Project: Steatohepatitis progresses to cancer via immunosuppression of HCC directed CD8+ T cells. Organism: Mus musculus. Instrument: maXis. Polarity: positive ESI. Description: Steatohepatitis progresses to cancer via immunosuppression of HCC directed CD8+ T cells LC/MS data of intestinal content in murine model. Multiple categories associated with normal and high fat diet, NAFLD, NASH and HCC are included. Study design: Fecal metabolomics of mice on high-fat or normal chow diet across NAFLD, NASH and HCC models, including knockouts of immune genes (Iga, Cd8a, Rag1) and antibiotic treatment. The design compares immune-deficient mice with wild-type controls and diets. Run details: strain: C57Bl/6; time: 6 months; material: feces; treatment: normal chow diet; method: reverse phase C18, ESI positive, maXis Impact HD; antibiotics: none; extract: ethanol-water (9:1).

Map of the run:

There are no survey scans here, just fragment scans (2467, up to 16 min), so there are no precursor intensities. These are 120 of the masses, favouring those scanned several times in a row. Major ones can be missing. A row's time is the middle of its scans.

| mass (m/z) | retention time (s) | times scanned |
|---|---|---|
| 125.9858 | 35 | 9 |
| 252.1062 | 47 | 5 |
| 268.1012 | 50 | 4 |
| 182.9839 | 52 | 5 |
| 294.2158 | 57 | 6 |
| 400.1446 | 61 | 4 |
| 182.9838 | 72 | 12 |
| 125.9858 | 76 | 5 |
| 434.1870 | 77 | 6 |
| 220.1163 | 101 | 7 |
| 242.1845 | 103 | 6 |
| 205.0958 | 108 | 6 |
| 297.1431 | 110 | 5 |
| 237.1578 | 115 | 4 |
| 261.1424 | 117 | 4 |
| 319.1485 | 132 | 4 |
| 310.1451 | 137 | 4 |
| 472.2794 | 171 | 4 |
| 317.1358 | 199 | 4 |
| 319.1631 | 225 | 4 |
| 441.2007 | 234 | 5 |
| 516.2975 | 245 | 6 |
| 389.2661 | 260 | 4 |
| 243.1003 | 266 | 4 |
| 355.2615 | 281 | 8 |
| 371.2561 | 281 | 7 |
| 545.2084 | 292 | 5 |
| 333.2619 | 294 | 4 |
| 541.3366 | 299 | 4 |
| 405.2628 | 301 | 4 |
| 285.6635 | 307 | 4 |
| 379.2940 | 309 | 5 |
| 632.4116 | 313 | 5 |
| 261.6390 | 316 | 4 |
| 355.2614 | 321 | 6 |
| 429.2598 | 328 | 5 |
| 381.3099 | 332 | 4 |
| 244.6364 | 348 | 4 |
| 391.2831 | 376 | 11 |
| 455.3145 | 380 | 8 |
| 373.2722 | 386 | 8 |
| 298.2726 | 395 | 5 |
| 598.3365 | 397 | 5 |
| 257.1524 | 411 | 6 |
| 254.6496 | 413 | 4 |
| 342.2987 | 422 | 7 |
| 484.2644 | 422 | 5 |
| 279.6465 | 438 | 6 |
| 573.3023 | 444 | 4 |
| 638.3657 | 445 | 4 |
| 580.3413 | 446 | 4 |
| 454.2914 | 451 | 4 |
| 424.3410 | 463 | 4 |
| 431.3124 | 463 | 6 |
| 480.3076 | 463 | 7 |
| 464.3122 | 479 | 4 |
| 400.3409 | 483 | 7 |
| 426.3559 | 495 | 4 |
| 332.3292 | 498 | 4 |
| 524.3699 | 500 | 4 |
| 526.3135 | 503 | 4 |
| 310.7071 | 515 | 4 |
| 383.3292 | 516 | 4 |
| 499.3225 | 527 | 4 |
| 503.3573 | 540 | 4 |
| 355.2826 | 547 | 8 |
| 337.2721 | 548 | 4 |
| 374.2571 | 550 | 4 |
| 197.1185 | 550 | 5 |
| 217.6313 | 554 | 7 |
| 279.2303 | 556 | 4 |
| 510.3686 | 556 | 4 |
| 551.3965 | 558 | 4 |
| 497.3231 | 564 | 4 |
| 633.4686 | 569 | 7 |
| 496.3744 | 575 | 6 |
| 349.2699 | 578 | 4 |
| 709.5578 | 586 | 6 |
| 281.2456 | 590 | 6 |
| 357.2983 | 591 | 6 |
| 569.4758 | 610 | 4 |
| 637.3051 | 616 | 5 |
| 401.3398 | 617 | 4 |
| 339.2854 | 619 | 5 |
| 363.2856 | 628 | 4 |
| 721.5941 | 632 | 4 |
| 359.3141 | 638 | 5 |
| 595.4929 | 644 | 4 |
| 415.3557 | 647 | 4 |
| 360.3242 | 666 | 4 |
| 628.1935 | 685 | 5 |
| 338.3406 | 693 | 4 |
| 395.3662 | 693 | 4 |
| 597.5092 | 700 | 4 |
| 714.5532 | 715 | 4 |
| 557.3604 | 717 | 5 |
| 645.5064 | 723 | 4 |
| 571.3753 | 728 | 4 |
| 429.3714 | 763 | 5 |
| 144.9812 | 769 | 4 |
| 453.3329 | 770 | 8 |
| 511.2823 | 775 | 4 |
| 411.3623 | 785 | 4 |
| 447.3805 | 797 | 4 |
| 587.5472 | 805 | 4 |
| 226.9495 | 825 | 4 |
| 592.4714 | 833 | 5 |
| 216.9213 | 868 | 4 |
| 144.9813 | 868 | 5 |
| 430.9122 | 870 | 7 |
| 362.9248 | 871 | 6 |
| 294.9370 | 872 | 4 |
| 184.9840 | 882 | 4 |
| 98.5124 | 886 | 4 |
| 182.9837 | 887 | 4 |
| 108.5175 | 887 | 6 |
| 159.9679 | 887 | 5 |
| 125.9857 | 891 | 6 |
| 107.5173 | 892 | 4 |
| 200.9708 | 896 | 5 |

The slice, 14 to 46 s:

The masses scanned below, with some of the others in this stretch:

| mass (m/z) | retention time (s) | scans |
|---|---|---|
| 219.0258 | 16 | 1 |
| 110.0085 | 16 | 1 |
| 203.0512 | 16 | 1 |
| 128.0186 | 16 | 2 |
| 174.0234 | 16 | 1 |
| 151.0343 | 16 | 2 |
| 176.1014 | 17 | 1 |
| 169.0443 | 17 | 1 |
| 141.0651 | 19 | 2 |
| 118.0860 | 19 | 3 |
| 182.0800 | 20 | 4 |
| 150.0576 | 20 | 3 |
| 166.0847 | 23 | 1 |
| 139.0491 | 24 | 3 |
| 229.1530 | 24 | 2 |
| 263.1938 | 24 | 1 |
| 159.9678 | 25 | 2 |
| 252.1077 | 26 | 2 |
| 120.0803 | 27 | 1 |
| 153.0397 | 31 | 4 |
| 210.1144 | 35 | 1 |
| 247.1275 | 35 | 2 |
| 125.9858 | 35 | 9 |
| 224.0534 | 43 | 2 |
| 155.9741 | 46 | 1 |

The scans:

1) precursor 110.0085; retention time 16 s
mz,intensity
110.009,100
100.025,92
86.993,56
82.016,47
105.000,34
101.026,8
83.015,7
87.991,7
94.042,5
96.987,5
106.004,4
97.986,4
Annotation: Probably not a sample metabolite as such: magnesium adduct ion, MgC3H4NO2+. This scan alone may not settle the call. Confidence 0.94.

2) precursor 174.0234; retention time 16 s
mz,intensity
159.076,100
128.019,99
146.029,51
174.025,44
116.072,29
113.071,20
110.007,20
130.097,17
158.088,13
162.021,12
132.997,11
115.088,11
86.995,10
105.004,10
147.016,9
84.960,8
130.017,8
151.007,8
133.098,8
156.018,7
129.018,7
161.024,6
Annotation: Precursor loses CO to 146.029, CH2O2 to 128.019, CH2O2 + H2O to 110.007. No formula scored well. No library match.

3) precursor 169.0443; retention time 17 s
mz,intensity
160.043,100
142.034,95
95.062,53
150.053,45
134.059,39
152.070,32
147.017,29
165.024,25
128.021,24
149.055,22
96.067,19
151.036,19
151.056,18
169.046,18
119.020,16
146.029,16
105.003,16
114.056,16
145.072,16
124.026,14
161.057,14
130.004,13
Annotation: Precursor loses HCN to 142.034. No formula scored well. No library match.

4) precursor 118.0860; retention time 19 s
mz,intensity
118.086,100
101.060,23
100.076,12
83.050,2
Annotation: The ion is C5H12NO2+. Confidence 1.00.

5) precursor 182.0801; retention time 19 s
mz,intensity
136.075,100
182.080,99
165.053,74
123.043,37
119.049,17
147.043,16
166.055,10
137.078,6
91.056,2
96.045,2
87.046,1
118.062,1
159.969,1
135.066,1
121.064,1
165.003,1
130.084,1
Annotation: [M+H]+, C9H11NO3, c1cc(CC(N)C(=O)O)ccc1O, Tyrosine [level 2]

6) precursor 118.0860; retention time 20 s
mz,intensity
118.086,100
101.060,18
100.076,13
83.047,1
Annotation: The ion is C5H12NO2+. Confidence 1.00.

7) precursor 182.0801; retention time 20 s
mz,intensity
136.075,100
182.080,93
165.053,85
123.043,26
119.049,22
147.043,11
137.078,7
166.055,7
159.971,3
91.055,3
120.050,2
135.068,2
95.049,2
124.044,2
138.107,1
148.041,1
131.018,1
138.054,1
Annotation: Losses: H3N (ammonia) to 165.053, CH2O2 (formic acid (or H2O + CO)) to 136.075. Diagnostic: 136.075 tyrosine immonium. [M+H]+ of Tyrosine (C9H11NO3); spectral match. NC(Cc1ccc(O)cc1)C(=O)O

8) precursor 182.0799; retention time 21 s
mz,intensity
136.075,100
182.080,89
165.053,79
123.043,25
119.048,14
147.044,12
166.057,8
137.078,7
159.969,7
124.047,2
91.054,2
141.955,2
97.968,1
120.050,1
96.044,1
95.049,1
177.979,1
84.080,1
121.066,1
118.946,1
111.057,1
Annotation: Assigned ions: 165.053 C9H9O3+, 147.044 C9H7O2+, 136.075 C8H10NO+, 123.043 C7H7O2+, 119.048 C8H7O+. Tyrosine, C9H11NO3, [M+H]+, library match (level 2). SMILES NC(Cc1ccc(O)cc1)C(=O)O

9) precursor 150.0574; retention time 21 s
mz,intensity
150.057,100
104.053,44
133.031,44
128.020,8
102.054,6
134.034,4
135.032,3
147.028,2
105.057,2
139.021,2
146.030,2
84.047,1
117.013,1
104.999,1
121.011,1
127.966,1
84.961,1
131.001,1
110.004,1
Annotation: Precursor loses NH3 to 133.031, CH2O2 to 104.053, CH4S to 102.054. [M+H]+ of C5H11NO2S, probably Methionine, CSCCC(N)C(=O)O. This scan alone may not settle the call. Confidence 0.85.
Structure candidates for C5H11NO2S [M+H]+, most likely first:
Methionine, CSCCC(N)C(=O)O: 0.85
something else: 0.15

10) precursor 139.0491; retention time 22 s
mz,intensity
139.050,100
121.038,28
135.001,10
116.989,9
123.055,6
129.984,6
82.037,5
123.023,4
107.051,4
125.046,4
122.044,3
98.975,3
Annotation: Precursor loses H2O to 121.038. Likely formula C6H6N2O2 ([M+H]+, ion C6H7N2O2+).

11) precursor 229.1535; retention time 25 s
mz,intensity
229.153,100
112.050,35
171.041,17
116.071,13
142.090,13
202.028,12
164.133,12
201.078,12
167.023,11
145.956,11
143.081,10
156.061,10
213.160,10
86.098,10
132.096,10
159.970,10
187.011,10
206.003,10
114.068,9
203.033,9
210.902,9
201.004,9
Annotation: Tentative composition C11H21N2O3+. This scan alone may not settle the call.

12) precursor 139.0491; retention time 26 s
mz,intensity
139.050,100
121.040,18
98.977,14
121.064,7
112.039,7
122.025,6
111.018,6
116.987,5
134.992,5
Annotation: Precursor loses HCN to 112.039, C2H4 to 111.018. Likely formula C6H6N2O2 ([M+H]+, ion C6H7N2O2+).

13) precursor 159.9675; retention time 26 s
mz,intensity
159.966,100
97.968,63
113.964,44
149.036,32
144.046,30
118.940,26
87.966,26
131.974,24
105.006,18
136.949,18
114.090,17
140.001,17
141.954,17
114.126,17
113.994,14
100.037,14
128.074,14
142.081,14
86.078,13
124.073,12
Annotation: Precursor loses CO to 131.974. No formula scored well. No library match.

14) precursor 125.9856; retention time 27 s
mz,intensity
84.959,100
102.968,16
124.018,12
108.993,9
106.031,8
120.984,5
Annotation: Probably not a sample metabolite as such: calcium adduct ion, CaC3H4NO2+. Confidence 0.65.

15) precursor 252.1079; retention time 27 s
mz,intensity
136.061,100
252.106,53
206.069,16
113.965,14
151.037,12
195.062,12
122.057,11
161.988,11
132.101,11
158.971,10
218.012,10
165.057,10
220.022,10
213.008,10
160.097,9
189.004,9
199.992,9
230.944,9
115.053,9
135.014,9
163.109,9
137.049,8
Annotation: Likely formula C10H13N5O3 ([M+H]+, ion C10H14N5O3+). This scan alone may not settle the call. Confidence 0.86.
Structure candidates for C10H13N5O3 [M+H]+, most likely first:
cordycepin, Nc1ncnc2c1ncn2C1OC(CO)CC1O: 0.16
5'-deoxyadenosine, CC1OC(n2cnc3c(N)ncnc32)C(O)C1O: 0.04
Deoxyadenosine, Nc1ncnc2c1ncn2C1CC(O)C(CO)O1: 0.03
something else: 0.77

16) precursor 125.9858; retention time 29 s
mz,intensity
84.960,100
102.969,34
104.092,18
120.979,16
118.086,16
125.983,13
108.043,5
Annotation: Probably not a sample metabolite as such: calcium adduct ion, CaC3H4NO2+. Confidence 0.65.

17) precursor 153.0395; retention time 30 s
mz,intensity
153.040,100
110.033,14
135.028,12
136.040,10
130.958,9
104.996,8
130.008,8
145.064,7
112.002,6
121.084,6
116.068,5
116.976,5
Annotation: Precursor loses H2O to 135.028, HNCO to 110.033. Likely formula C5H4N4O2 ([M+H]+, ion C5H5N4O2+).

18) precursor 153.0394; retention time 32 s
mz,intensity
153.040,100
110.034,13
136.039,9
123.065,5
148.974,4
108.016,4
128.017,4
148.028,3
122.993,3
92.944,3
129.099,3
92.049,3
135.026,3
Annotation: Precursor loses HNCO to 110.034. Tentative composition C5H5N4O2+.

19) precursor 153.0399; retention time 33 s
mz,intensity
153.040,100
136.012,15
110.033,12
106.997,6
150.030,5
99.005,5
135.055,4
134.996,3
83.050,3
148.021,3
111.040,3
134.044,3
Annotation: Precursor loses NH3 to 136.012, HNCO to 110.033. Tentatively Oxypurinol, O=c1nc2[nH][nH]cc-2c(=O)[nH]1 (C5H4N4O2, [M+H]+). Confidence 0.61.
Structure candidates for C5H4N4O2 [M+H]+, most likely first:
Oxypurinol, O=c1nc2[nH][nH]cc-2c(=O)[nH]1: 0.61
7-amino-6H-[1,3]oxazolo[4,5-d]pyrimidin-5-one, Nc1[nH]c(=O)nc2ncoc12: 0.04
something else: 0.35

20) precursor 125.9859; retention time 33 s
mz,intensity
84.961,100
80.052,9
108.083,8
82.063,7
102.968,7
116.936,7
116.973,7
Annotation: Likely inorganic or metal-containing ion. Confidence 0.80.

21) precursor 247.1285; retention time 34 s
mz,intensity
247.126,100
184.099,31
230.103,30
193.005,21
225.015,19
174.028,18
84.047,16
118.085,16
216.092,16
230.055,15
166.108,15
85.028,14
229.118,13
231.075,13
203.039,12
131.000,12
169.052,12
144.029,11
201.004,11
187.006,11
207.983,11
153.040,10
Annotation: Precursor loses NH3 to 230.103, H2O to 229.118, C5H7NO3 to 118.085. The ion is C10H19N2O5+. This scan alone may not settle the call.

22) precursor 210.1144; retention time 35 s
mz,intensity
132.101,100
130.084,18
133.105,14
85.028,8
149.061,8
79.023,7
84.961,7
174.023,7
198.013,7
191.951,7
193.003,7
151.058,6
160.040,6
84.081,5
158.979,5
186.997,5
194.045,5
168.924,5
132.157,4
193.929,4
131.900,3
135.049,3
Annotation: Fragments with one fitting formula: 85.028 C4H5O2+, 84.081 C5H10N+. Candidate ion formulas, none certain: C8H20NO3S+, score 0.26. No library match.

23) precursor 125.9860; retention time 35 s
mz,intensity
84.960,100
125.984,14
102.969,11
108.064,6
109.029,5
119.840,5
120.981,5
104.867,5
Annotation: Probably not a sample metabolite as such: calcium adduct ion, CaC3H4NO2+. Confidence 0.65.

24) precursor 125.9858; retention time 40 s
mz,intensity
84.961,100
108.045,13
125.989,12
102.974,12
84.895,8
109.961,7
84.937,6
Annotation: Probably not a sample metabolite as such: calcium adduct ion, CaC3H4NO2+. Confidence 0.65.

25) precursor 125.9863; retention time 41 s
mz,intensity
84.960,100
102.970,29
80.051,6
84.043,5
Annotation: Likely inorganic or metal-containing ion. Confidence 0.80.

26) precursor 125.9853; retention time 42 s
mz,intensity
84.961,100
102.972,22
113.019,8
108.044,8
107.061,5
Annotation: Probably not a sample metabolite as such: calcium adduct ion, CaC3H4NO2+. Confidence 0.65.

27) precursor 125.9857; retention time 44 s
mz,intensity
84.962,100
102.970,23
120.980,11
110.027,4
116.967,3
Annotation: Probably not a sample metabolite as such: calcium adduct ion, CaC3H4NO2+. Confidence 0.65.

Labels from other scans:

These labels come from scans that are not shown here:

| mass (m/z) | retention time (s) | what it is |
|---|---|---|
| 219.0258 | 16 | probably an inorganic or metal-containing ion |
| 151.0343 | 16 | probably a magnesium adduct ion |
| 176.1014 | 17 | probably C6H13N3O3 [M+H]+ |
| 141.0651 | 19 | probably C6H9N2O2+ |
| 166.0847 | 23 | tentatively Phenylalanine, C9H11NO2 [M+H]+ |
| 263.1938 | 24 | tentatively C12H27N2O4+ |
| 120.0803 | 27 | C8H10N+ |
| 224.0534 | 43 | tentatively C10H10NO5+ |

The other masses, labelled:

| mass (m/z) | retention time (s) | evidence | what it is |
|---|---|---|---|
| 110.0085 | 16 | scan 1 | probably a magnesium adduct ion |
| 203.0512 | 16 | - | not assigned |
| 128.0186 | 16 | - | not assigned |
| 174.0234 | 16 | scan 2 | not assigned |
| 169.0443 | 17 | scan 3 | not assigned |
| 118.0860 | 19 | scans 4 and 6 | C5H12NO2+ |
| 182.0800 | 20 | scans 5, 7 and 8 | putatively Tyrosine, C9H11NO3 [M+H]+ |
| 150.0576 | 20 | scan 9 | likely Methionine, C5H11NO2S [M+H]+ |
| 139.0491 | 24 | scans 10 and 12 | probably C6H6N2O2 [M+H]+ |
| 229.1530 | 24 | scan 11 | tentatively C11H21N2O3+ |
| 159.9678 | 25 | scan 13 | not assigned |
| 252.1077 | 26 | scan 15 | probably C10H13N5O3 [M+H]+ |
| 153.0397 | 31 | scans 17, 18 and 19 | tentatively Oxypurinol, C5H4N4O2 [M+H]+ |
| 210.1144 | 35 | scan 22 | not assigned |
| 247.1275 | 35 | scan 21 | probably C10H19N2O5+ |
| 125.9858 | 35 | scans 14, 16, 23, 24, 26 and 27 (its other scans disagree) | probably a calcium adduct ion |
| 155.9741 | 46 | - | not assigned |